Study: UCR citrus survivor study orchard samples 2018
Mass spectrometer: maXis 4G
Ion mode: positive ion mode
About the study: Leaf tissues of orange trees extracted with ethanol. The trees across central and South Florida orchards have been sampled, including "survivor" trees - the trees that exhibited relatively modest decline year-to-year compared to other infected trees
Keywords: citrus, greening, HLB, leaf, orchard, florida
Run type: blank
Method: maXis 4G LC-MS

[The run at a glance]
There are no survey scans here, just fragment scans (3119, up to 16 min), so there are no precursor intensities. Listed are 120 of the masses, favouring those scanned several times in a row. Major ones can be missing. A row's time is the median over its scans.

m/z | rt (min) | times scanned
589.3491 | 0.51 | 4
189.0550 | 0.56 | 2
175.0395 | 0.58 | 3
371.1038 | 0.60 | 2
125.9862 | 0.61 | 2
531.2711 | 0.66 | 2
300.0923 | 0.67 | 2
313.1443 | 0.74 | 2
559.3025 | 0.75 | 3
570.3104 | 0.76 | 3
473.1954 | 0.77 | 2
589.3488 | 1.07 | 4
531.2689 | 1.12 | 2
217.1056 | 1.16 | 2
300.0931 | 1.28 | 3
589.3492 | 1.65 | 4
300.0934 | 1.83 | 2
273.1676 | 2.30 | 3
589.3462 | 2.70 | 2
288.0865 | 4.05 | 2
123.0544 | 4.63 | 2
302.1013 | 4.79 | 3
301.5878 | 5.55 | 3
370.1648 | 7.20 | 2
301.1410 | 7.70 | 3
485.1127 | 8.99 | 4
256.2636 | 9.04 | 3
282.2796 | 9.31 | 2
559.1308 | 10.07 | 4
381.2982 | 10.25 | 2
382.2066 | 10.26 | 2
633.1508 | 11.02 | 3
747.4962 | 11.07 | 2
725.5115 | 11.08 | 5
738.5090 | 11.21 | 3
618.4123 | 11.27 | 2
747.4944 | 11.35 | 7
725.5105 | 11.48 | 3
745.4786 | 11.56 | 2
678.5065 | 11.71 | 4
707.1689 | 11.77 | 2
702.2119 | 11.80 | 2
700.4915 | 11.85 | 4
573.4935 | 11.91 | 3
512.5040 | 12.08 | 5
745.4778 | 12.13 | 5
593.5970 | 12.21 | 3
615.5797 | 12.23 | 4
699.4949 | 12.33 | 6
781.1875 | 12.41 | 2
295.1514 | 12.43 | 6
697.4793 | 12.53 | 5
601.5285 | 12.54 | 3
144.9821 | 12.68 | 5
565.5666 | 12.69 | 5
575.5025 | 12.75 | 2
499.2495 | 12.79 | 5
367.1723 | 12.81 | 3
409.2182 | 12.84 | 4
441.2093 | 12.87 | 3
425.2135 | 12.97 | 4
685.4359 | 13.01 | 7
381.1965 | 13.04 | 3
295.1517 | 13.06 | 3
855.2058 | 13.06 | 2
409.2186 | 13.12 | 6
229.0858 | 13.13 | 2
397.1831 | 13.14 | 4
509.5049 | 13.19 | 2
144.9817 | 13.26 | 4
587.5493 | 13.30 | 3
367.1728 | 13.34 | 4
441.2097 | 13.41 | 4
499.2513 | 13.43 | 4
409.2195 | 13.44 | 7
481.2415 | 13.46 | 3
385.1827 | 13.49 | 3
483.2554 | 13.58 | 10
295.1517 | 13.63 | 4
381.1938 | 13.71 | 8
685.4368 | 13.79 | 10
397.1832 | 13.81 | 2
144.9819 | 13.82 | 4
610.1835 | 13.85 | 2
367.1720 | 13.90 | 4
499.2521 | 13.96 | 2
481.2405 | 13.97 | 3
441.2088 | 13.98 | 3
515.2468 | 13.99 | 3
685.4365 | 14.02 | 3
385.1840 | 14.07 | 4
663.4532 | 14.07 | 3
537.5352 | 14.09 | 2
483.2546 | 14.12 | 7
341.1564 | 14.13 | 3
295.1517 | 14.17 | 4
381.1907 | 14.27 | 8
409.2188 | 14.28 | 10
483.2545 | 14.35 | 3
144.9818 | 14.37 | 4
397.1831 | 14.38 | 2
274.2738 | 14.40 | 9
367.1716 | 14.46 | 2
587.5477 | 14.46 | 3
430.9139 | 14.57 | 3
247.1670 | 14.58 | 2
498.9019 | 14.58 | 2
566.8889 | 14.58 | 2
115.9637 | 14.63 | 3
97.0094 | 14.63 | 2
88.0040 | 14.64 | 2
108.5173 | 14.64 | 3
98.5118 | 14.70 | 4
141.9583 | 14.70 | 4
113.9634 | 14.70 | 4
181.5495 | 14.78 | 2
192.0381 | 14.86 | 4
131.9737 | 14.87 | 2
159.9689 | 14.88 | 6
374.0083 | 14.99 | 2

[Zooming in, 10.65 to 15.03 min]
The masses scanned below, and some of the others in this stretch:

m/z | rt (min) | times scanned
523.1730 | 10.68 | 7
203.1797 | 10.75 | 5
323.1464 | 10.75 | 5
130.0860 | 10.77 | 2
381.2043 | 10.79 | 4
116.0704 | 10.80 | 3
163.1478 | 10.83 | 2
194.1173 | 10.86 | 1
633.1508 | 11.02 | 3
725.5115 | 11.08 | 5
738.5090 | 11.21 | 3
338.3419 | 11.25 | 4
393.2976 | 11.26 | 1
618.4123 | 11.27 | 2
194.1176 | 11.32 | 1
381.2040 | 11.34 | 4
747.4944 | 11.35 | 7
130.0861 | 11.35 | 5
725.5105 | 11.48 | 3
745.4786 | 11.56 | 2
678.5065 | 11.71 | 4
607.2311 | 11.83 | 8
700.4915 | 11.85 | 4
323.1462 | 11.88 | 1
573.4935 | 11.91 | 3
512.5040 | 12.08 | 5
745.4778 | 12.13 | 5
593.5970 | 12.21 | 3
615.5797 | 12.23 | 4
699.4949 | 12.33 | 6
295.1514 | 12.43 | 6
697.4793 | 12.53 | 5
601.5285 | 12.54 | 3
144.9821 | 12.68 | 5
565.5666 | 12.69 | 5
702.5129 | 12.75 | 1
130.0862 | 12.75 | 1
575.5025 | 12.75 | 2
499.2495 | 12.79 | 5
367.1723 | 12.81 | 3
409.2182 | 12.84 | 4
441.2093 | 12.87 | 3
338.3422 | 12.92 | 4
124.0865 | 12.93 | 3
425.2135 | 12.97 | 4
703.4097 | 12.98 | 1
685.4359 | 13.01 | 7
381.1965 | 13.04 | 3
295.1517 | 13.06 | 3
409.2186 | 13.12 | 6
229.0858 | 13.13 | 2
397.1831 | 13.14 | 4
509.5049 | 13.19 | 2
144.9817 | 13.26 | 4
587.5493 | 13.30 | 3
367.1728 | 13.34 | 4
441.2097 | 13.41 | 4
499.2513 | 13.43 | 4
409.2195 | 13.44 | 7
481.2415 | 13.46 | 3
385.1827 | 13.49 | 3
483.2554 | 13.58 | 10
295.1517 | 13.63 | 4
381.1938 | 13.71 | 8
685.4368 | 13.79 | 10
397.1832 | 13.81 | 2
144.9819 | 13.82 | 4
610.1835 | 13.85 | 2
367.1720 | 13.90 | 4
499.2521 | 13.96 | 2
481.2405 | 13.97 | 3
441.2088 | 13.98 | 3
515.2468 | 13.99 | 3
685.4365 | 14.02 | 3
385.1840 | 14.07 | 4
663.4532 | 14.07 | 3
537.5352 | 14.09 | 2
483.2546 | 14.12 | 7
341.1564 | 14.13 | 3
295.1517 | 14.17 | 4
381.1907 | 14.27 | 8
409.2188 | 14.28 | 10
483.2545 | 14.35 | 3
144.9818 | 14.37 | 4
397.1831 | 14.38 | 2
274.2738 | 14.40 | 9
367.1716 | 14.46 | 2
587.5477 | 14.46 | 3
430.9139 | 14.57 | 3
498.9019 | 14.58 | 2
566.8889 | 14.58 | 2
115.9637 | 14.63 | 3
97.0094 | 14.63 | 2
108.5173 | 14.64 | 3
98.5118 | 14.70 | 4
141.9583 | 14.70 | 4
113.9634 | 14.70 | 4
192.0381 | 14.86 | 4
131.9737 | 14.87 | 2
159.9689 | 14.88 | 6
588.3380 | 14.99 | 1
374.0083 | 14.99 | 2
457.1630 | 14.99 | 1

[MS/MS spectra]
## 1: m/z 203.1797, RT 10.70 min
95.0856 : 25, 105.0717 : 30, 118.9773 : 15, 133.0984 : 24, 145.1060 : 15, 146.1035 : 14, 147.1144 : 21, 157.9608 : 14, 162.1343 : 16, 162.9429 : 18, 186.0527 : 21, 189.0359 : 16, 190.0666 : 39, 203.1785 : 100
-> Ion formula C15H23+; adduct and structure open. This scan alone may not settle the call. Some main peaks are unassigned, so the spectrum may be mixed.

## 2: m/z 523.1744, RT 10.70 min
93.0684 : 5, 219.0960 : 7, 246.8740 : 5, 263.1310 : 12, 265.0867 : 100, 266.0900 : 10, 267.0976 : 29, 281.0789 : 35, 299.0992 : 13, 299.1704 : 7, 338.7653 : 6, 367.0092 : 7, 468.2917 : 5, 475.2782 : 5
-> Formula candidates: C24H31N2O9S+, score 0.11. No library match.

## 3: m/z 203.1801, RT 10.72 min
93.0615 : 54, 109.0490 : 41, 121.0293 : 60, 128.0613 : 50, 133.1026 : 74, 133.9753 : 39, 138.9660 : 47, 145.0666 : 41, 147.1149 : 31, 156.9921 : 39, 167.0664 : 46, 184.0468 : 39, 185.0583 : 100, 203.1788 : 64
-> Ion formula C15H23+; adduct and structure open. This scan alone may not settle the call. Some main peaks are unassigned, so the spectrum may be mixed.

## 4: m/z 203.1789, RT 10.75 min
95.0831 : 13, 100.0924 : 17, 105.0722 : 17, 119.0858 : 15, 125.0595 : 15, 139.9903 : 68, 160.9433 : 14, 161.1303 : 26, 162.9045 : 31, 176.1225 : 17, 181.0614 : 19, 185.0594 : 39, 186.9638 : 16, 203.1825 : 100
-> By mass alone: 119.0858 C9H11+. No formula scored well. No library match.

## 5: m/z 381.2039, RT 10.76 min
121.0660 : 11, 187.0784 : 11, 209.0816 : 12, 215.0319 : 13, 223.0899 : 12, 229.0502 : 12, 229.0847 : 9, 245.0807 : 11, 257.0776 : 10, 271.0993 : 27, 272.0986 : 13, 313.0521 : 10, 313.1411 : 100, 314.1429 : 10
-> Tentative composition C22H30NaO4+.
Possible structures for C22H30O4 [M+Na]+ (probability):
  Cannabidiolic acid, C=C(C)C1CCC(C)=CC1c1c(O)cc(CCCCC)c(C(=O)O)c1O, p=0.13
  CCCCc1oc(CCc2ccc(O)c(OC3CCCC3)c2)cc1CO, p=0.05
  none of these, p=0.82
Assigned peaks:
  313.1411 = C17H22NaO4+ (loss of C5H8)
  257.0776 = C13H14NaO4+
  245.0807 = C14H13O4+
  229.0847 = C14H13O3+
  215.0319 = C10H8NaO4+
  209.0816 = C11H13O4+

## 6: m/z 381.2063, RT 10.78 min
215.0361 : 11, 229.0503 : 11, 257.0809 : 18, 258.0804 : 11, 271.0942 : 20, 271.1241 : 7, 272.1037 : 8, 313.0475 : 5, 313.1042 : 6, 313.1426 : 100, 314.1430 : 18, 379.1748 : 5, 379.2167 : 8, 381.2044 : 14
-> Tentative composition C24H29O4+.
Possible structures for C24H28O4 [M+H]+ (probability):
  Ponfolin, C=CC(C)(C)Oc1c2c(c(C(C)(C)C=C)c3oc(=O)ccc13)OC(C)(C)C=C2, p=0.15
  Kinocoumarin, C=CC(C)(C)C1=Cc2c(c(C(C)(C)C=C)c3oc(=O)ccc3c2O)OC1(C)C, p=0.06
  none of these, p=0.79
Assigned peaks:
  381.2044 = precursor
  313.1426 = C19H21O4+ (loss of C5H8)
  257.0809 = C15H13O4+
  229.0503 = C13H9O4+

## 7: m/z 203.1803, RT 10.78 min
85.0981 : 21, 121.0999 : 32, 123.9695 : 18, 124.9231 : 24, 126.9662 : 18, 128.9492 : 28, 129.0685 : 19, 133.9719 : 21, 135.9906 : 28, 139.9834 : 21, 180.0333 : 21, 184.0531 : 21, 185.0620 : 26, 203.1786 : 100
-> Ion formula C15H23+; adduct and structure open. This scan alone may not settle the call. Some main peaks are unassigned, so the spectrum may be mixed.

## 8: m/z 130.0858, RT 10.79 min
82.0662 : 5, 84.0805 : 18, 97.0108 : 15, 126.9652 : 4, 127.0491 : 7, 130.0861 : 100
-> C6H12NO2+; most likely C6H11NO2 as [M+H]+. No structure assigned.

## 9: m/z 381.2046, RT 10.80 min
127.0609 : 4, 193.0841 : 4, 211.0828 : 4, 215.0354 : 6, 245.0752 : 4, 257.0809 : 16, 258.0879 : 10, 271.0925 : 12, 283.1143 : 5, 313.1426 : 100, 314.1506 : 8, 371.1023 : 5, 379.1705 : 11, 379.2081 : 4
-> Tentative composition C22H30NaO4+. This scan alone may not settle the call.

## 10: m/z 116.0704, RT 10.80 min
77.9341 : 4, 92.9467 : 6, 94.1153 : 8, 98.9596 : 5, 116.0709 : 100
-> Tentative composition C5H10NO2+.

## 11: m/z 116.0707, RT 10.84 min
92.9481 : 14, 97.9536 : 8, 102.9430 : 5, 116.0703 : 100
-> Tentative composition C5H10NO2+.

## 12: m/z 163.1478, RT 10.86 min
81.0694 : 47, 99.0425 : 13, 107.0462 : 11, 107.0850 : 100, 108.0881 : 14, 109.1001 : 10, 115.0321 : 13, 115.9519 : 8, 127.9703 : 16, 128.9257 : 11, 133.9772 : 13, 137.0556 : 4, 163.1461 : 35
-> Ion formula C12H19+; adduct and structure open. This scan alone may not settle the call.
Assigned peaks:
  163.1461 = precursor
  107.0850 = C8H11+ (loss of C4H8)
  81.0694 = C6H9+ (loss of C6H10)

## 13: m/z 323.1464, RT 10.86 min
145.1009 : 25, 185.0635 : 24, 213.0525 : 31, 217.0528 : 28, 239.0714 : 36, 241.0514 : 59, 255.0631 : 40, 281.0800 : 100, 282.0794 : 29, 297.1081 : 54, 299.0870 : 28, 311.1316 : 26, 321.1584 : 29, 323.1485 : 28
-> By mass alone: 145.1009 C11H13+. No formula scored well. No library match.

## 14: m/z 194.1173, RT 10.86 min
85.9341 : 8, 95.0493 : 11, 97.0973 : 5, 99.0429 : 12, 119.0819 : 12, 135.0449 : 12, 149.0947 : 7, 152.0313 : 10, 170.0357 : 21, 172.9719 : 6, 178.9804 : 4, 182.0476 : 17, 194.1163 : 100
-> Tentative composition C11H16NO2+.

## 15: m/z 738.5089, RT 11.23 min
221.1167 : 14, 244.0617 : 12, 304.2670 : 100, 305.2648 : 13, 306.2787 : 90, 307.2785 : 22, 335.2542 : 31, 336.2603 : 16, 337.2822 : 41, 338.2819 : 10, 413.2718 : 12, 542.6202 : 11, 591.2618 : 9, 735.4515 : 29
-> Tentative composition C41H73NO8P+. This scan alone may not settle the call. Some main peaks are unassigned, so the spectrum may be mixed.

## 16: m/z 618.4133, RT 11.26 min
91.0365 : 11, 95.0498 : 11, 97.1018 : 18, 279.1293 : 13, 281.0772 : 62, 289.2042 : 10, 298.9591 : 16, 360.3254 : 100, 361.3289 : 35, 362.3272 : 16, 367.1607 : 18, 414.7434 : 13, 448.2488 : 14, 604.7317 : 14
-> By mass alone: 97.1018 C7H13+, 95.0498 C6H7O+. No formula scored well. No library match.

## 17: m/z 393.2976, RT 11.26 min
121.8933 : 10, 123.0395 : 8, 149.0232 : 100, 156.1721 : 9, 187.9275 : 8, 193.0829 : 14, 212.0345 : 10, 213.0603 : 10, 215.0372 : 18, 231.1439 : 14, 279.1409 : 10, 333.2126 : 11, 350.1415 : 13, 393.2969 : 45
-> Tentative composition C22H42NaO4+.

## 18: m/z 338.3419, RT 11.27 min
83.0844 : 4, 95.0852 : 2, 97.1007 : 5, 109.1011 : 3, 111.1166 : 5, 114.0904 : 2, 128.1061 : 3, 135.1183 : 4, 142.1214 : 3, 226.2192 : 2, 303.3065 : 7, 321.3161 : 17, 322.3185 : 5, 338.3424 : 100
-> Tentatively the lipid FA 22:1 amide (C22H43NO, [M+H]+).
Assigned peaks:
  338.3424 = precursor
  321.3161 = C22H41O+ (loss of NH3)
  128.1061 = C7H14NO+
  114.0904 = C6H12NO+
  111.1166 = C8H15+
  109.1011 = C8H13+
  97.1007 = C7H13+
  95.0852 = C7H11+

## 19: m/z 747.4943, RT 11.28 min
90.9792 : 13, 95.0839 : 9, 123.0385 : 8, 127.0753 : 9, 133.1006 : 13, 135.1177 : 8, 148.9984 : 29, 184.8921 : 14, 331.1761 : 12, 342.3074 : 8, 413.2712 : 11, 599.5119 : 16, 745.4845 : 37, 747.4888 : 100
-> Tentative composition C41H73NaO8P+. This ion alone may not settle the call.

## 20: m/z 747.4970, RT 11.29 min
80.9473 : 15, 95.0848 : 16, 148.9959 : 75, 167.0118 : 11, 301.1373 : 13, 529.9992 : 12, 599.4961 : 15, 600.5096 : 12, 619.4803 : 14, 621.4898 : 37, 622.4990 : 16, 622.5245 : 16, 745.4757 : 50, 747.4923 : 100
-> Tentative composition C41H73NaO8P+. This ion alone may not settle the call.

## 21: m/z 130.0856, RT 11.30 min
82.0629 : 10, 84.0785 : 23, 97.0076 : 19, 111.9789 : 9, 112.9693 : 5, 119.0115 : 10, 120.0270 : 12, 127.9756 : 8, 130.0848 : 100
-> Tentative composition C6H12NO2+. This scan alone may not settle the call.

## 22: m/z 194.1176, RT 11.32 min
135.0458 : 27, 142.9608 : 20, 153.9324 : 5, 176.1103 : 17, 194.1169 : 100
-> Ion formula C11H16NO2+; adduct and structure open.

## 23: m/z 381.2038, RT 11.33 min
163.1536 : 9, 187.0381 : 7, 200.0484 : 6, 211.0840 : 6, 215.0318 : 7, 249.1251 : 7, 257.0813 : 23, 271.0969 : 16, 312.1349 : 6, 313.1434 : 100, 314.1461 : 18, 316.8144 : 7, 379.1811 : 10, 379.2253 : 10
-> Tentative composition C22H30NaO4+.

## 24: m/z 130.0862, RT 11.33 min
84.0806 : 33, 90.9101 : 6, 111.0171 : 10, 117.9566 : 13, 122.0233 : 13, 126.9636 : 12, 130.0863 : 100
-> C6H12NO2+; most likely C6H11NO2 as [M+H]+. No structure assigned.

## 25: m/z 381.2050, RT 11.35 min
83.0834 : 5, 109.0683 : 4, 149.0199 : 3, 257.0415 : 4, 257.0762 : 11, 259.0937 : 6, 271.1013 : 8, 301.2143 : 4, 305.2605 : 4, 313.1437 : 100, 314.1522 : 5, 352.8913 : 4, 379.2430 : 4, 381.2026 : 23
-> Tentative composition C22H30NaO4+. This scan alone may not settle the call.

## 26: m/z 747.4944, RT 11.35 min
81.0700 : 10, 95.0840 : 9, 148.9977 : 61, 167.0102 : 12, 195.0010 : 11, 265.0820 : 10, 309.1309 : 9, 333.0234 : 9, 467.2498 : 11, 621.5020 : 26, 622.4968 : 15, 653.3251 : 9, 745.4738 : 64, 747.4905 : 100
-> Tentative composition C41H73NaO8P+. This ion alone may not settle the call.

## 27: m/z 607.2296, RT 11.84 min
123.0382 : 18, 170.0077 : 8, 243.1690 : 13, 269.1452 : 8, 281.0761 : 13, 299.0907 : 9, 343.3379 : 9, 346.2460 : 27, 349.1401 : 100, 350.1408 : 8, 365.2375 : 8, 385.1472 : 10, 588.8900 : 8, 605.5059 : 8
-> Best formula C33H35FN2O6S as [M+H]+; not identified further.
Assigned peaks:
  365.2375 = C24H30FN2+
  269.1452 = C17H18FN2+
  243.1690 = C12H23N2O3+
  123.0382 = C3H8FN2S+

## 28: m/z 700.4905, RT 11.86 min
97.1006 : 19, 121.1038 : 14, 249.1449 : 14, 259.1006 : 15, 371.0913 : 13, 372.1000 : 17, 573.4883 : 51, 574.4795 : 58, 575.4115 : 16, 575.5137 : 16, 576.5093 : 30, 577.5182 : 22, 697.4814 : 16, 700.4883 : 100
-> Tentative composition C38H71NO8P+.

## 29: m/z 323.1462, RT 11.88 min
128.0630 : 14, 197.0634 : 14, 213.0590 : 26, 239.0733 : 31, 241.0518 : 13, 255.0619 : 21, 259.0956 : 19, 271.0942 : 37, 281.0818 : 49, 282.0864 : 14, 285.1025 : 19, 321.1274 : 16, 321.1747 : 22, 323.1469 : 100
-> No formula scored well. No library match.

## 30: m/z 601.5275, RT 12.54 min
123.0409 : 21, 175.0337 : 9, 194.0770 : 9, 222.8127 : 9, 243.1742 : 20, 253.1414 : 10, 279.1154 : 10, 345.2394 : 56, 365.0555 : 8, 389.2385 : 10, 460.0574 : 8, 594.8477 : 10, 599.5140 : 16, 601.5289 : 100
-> No formula scored well. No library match.

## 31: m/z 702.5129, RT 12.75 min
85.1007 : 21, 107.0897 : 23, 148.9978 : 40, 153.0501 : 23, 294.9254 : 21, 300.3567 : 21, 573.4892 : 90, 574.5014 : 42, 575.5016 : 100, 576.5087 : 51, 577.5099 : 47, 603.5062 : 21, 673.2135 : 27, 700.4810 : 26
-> Tentative composition C39H74O8P+. The selected precursor is its M+1 isotope peak.

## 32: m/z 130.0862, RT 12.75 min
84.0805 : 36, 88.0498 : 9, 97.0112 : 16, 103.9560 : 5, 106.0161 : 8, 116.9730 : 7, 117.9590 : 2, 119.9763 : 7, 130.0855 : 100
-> C6H12NO2+; most likely C6H11NO2 as [M+H]+. No structure assigned.

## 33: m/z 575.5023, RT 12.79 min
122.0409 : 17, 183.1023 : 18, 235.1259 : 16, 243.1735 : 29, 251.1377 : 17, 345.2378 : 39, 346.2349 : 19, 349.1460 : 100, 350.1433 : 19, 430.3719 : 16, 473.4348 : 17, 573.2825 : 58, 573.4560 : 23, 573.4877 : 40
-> No formula scored well. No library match.

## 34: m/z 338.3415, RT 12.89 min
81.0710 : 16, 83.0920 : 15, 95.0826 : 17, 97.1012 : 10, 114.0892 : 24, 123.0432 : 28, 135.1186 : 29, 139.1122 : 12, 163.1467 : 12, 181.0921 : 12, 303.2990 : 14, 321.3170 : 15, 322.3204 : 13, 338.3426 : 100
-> Tentative composition C22H44NO+.

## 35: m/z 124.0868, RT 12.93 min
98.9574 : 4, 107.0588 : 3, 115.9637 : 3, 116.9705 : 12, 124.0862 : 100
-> Tentative composition C6H10N3+.

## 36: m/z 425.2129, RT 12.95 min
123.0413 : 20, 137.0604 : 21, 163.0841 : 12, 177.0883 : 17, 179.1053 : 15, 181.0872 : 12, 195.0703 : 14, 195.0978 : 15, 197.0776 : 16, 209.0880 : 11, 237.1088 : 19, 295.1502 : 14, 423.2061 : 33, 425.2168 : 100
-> Tentative composition C20H34NaO8+. This scan alone may not settle the call.

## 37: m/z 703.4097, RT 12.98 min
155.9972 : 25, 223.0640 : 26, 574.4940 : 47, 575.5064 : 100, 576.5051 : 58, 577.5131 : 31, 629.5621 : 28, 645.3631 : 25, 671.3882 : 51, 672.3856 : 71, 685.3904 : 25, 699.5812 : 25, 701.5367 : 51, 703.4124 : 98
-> No formula scored well. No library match.

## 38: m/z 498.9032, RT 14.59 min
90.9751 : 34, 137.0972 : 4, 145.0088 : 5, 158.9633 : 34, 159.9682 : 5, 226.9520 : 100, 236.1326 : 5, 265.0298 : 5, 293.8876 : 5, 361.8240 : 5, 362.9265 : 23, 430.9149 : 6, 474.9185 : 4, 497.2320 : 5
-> Reads as salt cluster ion.

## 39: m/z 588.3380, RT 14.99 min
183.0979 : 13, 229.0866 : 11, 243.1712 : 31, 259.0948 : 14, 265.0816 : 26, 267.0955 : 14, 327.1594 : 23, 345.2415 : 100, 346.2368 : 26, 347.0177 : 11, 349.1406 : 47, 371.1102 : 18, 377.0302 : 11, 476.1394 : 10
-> Tentative composition C35H48NaO6+. The selected precursor is its M+1 isotope peak.

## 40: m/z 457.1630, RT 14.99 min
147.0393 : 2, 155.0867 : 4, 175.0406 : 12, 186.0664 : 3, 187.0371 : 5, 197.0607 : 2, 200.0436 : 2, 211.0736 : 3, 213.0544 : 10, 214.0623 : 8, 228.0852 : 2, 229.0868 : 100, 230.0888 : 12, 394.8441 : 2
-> Best formula C26H26O6 as [M+Na]+; not identified further.
Assigned peaks:
  229.0868 = C14H13O3+
  213.0544 = C13H9O3+
  187.0371 = C9H8NaO3+

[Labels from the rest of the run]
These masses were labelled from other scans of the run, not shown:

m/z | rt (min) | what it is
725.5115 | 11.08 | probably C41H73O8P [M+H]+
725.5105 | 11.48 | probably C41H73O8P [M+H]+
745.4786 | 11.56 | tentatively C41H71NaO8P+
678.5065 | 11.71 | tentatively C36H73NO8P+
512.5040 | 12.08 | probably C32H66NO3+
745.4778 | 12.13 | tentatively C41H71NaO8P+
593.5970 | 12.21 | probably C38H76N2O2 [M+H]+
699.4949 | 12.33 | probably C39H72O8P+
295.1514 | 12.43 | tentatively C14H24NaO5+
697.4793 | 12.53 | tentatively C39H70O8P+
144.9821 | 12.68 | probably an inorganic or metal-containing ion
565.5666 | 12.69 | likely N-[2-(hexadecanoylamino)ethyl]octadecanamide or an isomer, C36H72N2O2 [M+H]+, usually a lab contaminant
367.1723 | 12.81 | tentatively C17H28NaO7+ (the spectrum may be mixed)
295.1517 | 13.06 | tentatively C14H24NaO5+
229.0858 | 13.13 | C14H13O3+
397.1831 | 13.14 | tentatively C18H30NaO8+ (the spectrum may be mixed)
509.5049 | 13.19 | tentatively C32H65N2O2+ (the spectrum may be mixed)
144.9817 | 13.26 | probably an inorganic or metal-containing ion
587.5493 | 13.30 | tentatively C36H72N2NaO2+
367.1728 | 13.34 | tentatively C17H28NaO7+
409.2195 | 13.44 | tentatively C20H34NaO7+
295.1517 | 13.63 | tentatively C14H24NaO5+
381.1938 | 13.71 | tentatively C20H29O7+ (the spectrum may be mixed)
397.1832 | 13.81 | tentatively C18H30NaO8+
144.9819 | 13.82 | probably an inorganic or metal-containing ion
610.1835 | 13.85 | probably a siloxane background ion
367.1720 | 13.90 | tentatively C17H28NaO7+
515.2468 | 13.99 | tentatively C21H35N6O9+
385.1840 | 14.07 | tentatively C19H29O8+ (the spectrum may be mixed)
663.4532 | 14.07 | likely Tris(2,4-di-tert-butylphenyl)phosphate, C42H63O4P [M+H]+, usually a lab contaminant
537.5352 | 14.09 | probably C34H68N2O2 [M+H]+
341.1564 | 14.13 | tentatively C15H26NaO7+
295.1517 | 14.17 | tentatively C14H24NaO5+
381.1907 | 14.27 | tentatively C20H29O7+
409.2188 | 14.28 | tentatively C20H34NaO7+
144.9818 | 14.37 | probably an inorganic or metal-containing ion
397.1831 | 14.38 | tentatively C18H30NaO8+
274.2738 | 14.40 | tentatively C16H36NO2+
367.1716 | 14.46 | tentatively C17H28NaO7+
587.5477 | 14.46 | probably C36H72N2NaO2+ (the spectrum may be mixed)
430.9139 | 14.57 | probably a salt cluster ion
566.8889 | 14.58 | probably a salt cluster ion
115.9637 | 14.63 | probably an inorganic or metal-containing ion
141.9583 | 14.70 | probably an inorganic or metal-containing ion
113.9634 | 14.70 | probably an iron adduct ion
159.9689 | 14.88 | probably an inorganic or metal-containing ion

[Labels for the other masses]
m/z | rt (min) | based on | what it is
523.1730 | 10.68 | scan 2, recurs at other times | unassigned (perhaps background, or a peak's tail)
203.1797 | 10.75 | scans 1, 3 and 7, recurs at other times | probably C15H23+ (the spectrum may be mixed) (perhaps background, or a peak's tail)
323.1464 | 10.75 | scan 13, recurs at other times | unassigned (perhaps background, or a peak's tail)
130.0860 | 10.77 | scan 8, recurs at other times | probably C6H11NO2 [M+H]+ (perhaps background, or a peak's tail)
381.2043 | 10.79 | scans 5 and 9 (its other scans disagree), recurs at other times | tentatively C22H30NaO4+ (perhaps background, or a peak's tail)
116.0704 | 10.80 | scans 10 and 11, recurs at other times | tentatively C5H10NO2+ (perhaps background, or a peak's tail)
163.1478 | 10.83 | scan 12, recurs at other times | probably C12H19+ (perhaps background, or a peak's tail)
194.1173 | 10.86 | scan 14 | tentatively C11H16NO2+
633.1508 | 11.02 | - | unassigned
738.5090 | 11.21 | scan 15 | tentatively C41H73NO8P+ (the spectrum may be mixed)
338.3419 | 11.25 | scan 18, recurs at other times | tentatively FA 22:1 amide, C22H43NO [M+H]+, usually a lab contaminant (perhaps background, or a peak's tail)
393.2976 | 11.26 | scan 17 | tentatively C22H42NaO4+
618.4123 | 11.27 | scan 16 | unassigned
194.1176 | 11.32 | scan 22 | probably C11H16NO2+
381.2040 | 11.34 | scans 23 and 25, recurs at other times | tentatively C22H30NaO4+ (perhaps background, or a peak's tail)
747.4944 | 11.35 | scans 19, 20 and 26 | tentatively C41H73NaO8P+
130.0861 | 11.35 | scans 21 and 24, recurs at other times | probably C6H11NO2 [M+H]+ (perhaps background, or a peak's tail)
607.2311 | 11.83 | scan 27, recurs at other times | probably C33H35FN2O6S [M+H]+ (perhaps background, or a peak's tail)
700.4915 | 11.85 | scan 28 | tentatively C38H71NO8P+
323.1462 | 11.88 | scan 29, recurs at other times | unassigned (perhaps background, or a peak's tail)
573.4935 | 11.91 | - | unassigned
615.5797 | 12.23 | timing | probably [M+Na]+ of the molecule that gives 593.5970 (C38H76N2O2)
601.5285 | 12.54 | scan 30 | unassigned
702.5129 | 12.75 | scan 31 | perhaps an isotope peak of C39H74O8P+
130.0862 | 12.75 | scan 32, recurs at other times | probably C6H11NO2 [M+H]+ (perhaps background, or a peak's tail)
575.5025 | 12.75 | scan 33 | unassigned
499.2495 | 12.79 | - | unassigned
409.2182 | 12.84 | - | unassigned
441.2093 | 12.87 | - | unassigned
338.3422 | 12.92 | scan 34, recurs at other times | tentatively C22H44NO+ (perhaps background, or a peak's tail)
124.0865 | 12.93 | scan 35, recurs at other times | tentatively C6H10N3+ (perhaps background, or a peak's tail)
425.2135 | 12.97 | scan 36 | tentatively C20H34NaO8+
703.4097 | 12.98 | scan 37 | unassigned
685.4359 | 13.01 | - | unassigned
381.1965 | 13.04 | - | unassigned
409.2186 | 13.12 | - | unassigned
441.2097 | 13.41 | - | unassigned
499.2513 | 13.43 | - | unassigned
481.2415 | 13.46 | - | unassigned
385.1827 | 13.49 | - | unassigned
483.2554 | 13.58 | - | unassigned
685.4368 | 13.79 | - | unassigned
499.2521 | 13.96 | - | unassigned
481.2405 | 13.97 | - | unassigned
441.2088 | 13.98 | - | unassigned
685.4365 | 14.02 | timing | probably [M+Na]+ of the molecule that gives 663.4532 (likely Tris(2,4-di-tert-butylphenyl)phosphate), usually a lab contaminant
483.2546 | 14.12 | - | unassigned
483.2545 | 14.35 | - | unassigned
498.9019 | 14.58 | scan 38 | probably a salt cluster ion
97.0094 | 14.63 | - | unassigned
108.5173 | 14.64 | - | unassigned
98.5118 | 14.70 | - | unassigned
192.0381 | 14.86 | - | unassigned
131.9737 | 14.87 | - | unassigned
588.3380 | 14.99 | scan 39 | perhaps an isotope peak of C35H48NaO6+
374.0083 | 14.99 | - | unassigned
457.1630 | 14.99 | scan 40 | probably C26H26O6 [M+Na]+

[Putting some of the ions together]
- At 12.21 min, 2 masses probably come from one molecule, C38H76N2O2: 593.5970 [M+H]+ and 615.5797 [M+Na]+.
- At 14.07 min, 2 masses probably come from one molecule, likely Tris(2,4-di-tert-butylphenyl)phosphate (C42H63O4P), usually a lab contaminant: 663.4532 [M+H]+ and 685.4365 [M+Na]+.